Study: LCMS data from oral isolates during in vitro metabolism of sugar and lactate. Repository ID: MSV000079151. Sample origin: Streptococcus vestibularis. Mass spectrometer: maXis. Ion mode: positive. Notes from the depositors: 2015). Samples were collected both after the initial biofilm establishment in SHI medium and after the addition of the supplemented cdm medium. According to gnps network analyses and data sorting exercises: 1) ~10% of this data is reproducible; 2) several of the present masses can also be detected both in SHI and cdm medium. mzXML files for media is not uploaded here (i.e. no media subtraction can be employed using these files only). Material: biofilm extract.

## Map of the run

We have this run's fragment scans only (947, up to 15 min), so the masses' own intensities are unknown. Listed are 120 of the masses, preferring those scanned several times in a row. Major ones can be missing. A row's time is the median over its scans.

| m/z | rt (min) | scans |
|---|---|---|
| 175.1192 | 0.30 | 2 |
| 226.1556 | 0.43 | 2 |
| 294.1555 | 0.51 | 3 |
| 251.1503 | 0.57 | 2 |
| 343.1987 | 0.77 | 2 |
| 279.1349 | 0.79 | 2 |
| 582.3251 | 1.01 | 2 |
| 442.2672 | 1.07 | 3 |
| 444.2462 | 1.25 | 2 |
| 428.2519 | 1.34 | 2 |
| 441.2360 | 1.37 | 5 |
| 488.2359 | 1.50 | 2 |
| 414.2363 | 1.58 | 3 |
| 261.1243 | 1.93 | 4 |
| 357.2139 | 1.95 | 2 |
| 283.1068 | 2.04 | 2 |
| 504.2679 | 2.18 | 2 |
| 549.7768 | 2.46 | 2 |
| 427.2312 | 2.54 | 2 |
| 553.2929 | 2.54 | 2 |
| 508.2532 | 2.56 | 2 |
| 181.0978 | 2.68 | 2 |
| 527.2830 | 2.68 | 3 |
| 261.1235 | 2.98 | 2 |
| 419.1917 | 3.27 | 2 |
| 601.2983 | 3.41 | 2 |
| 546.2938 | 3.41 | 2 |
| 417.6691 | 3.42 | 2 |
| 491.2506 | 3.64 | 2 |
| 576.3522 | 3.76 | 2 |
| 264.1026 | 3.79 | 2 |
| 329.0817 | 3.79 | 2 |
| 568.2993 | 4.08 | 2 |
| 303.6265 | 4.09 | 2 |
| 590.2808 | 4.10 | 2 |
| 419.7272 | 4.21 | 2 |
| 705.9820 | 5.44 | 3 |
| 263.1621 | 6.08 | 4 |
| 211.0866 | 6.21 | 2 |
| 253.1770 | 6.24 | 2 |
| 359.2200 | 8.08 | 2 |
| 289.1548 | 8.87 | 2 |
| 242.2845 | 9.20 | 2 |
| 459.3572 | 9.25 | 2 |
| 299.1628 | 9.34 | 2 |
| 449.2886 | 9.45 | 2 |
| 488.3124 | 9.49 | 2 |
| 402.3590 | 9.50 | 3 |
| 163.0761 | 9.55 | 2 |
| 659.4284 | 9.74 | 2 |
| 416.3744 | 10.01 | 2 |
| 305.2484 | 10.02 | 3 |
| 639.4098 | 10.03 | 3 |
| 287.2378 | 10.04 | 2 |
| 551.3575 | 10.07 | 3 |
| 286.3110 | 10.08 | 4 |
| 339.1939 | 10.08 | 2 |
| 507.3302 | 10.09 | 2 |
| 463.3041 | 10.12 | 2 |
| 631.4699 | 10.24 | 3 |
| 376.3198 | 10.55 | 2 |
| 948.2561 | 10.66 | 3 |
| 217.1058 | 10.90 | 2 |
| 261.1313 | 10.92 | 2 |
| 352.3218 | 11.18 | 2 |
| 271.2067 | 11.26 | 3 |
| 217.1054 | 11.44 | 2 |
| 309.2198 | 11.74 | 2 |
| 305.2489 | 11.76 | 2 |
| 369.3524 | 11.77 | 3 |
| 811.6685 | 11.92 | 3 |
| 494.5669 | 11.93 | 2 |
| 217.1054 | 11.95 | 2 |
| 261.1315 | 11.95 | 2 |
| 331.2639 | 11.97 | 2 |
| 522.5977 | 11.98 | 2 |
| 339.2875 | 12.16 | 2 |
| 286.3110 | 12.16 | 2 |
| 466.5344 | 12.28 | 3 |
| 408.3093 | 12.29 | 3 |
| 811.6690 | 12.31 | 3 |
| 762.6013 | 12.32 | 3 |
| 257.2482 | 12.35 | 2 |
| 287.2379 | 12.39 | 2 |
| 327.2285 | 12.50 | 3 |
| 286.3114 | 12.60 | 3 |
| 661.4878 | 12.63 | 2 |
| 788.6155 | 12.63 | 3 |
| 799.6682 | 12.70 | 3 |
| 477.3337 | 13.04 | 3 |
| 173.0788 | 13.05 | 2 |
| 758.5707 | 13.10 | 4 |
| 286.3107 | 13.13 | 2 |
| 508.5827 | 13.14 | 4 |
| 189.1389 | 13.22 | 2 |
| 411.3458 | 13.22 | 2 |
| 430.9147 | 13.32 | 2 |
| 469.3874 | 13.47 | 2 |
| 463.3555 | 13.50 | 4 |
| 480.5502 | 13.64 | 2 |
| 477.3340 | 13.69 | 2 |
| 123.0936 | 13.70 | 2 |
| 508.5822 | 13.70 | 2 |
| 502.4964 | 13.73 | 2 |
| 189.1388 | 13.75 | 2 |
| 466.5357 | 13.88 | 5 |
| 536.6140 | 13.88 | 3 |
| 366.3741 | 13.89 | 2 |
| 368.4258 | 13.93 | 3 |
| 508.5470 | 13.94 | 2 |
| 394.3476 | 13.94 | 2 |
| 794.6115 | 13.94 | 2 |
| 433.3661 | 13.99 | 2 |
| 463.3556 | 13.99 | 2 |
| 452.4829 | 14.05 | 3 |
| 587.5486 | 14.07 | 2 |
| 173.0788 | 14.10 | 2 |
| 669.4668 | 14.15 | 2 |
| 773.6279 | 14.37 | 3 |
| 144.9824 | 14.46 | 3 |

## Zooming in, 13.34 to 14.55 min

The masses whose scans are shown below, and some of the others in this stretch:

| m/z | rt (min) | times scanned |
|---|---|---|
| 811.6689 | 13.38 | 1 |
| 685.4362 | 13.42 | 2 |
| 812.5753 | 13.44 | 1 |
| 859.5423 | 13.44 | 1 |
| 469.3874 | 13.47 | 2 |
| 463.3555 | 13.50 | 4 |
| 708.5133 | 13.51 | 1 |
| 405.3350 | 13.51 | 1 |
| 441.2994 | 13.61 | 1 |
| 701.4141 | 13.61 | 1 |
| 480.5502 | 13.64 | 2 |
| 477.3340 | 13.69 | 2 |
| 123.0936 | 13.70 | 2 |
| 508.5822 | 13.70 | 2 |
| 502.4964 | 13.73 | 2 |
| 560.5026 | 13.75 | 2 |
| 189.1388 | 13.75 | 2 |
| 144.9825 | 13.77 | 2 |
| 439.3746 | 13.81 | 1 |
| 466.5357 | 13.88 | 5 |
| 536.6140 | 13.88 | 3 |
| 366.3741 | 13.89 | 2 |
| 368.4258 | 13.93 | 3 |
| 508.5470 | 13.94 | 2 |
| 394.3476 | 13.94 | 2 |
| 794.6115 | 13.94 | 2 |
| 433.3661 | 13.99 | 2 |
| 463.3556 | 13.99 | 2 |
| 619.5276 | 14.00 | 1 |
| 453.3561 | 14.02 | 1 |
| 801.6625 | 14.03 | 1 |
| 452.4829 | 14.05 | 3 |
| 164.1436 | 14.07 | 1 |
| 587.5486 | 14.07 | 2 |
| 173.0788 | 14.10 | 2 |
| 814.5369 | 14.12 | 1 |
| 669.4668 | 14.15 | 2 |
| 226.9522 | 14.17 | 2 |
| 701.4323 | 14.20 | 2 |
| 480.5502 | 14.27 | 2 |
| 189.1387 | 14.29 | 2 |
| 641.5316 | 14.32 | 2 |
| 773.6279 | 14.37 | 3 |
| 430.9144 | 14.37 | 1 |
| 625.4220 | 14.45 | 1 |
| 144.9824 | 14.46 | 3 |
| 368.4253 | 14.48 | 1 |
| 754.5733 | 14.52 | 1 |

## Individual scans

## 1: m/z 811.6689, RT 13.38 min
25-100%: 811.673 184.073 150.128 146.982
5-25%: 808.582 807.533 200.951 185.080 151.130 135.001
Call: Likely formula C47H91N2O6P ([M+H]+, ion C47H92N2O6P+). Confidence 0.75. Class: Sphingolipids.
Annotated peaks: 150.128 C10H16N+; 184.073 C5H15NO4P+; 811.673 C47H92N2O6P+ (precursor)

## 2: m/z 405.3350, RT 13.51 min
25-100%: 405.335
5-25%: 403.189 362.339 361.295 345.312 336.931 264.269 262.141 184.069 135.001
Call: Mass differences fit C2H4O2 to 345.312.

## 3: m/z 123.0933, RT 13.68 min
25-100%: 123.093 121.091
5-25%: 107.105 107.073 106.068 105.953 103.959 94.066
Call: Composition C7H11N2+; not identified further. A better scan would help confirm this.

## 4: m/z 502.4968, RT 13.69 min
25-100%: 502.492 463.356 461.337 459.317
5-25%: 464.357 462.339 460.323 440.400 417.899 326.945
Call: Ion formula probably C32H65NNaO+. Another ion of the same compound would help confirm this. Much of the strong signal is not assigned to this ion.

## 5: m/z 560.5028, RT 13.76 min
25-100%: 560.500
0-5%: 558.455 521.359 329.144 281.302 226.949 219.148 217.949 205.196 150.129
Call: Composition C34H67NNaO3+; not identified further. Another ion of the same compound would help confirm this.

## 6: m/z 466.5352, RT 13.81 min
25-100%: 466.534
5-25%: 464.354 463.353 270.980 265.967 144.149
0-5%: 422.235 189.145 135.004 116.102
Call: Ion formula probably C32H68N+. A better scan would help confirm this.

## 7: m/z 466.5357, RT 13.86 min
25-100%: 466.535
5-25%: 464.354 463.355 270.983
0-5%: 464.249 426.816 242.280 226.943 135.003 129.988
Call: Ion formula probably C32H68N+. A better scan would help confirm this.

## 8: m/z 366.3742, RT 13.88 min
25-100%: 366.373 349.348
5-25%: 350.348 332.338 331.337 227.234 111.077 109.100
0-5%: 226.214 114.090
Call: Ion formula probably C24H48NO+. Confidence 0.62.
Annotated peaks: 109.100 C8H13+; 114.090 C6H12NO+; 226.214 C14H28NO+; 331.337 C24H43+ (loss of H2O + NH3); 349.348 C24H45O+ (loss of NH3); 366.373 C24H48NO+ (precursor)

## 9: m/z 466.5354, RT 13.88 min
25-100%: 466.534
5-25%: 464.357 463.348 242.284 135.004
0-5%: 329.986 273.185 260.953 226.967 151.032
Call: Ion formula probably C32H68N+. A better scan would help confirm this.

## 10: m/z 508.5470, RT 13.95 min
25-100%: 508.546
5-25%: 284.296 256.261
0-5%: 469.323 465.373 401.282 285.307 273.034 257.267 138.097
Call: Likely formula C34H69NO ([M+H]+, ion C34H70NO+).

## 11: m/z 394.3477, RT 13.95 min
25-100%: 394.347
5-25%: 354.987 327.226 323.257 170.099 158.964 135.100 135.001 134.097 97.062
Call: Tentatively DODPA, CC(C)(C)CC(C)(C)c1ccc(Nc2ccc(C(C)(C)CC(C)(C)C)cc2)cc1 or a related isomer (C28H43N, [M+H]+).

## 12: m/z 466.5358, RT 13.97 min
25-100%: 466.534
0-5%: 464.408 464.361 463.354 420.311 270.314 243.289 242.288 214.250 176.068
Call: Ion formula probably C32H68N+.

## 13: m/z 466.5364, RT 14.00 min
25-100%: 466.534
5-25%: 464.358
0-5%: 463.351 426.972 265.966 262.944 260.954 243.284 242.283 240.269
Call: Ion formula probably C32H68N+.

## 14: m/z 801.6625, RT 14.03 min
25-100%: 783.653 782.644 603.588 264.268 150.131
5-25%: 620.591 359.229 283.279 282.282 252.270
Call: Tentatively the lipid HexCer 40:1;O3 (C46H89NO9, [M+H]+). The selected precursor is its M+1 isotope peak. Confidence 0.55.

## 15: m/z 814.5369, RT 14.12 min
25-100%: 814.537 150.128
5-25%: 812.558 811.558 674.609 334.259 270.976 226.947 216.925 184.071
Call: Small ions: 150.128 C10H16N+.

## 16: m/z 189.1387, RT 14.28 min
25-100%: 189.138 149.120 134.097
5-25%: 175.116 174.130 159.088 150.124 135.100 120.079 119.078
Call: Composition C12H17N2+; not identified further. Confidence 0.98.
Annotated peaks: 120.079 C8H10N+ (loss of C4H7N); 134.097 C9H12N+ (loss of C3H5N); 189.138 C12H17N2+ (precursor)

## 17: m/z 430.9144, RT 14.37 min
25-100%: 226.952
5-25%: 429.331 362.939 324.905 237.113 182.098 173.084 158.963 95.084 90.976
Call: Likely salt cluster ion. A better scan would help confirm this. Confidence 0.71.

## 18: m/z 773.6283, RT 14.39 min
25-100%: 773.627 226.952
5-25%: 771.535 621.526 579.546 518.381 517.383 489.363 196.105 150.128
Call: Small ions: 150.128 C10H16N+.

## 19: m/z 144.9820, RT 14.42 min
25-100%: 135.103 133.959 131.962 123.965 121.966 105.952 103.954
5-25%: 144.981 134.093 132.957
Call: Likely inorganic or metal-containing ion. Confidence 0.80.

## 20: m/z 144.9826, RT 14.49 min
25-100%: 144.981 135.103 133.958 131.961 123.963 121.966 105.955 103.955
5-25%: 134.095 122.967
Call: Likely inorganic or metal-containing ion. Confidence 0.80.

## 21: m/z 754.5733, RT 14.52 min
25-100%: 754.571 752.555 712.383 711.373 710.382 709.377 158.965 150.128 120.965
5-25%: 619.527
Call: Small ions: 150.128 C10H16N+.

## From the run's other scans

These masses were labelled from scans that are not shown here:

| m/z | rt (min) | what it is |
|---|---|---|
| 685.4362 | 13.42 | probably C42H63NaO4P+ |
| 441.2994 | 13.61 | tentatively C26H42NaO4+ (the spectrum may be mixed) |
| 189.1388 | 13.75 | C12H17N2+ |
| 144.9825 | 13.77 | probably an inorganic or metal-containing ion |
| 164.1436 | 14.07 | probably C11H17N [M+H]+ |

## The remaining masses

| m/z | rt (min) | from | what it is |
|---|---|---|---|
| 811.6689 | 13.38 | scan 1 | probably C47H91N2O6P [M+H]+ |
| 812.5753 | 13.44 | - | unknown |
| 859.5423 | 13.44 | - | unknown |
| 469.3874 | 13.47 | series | likely a PEG-type polymer or detergent, one of a series 44.026 Da apart in neutral mass |
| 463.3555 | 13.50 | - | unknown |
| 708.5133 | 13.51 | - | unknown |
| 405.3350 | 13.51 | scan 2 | unknown |
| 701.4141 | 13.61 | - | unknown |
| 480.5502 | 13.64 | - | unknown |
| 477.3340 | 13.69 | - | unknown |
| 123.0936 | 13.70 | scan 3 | probably C7H11N2+ |
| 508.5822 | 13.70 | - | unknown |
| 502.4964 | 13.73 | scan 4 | tentatively C32H65NNaO+ (the spectrum may be mixed) |
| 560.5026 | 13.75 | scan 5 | probably C34H67NNaO3+ |
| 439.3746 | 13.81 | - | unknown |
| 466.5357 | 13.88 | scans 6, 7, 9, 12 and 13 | tentatively C32H68N+ |
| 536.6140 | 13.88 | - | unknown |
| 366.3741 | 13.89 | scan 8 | tentatively C24H48NO+ |
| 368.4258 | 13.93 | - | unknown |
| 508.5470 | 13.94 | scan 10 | probably C34H69NO [M+H]+ |
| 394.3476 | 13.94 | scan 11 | tentatively DODPA or an isomer, C28H43N [M+H]+, usually a lab contaminant |
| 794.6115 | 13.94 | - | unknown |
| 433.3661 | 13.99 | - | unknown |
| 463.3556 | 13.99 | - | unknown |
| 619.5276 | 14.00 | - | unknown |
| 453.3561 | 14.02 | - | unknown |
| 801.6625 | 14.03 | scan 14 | perhaps an isotope peak of C46H90NO9+ |
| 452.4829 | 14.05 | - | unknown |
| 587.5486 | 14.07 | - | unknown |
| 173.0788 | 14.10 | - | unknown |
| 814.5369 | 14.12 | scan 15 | unknown |
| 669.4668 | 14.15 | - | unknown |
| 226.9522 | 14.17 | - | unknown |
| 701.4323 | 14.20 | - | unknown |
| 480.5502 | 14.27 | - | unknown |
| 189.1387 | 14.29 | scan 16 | C12H17N2+ |
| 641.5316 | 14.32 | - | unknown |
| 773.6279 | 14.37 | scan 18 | unknown |
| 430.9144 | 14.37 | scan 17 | probably a salt cluster ion |
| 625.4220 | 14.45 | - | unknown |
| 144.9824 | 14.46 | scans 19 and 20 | probably an inorganic or metal-containing ion |
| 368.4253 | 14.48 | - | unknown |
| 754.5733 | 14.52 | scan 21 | unknown |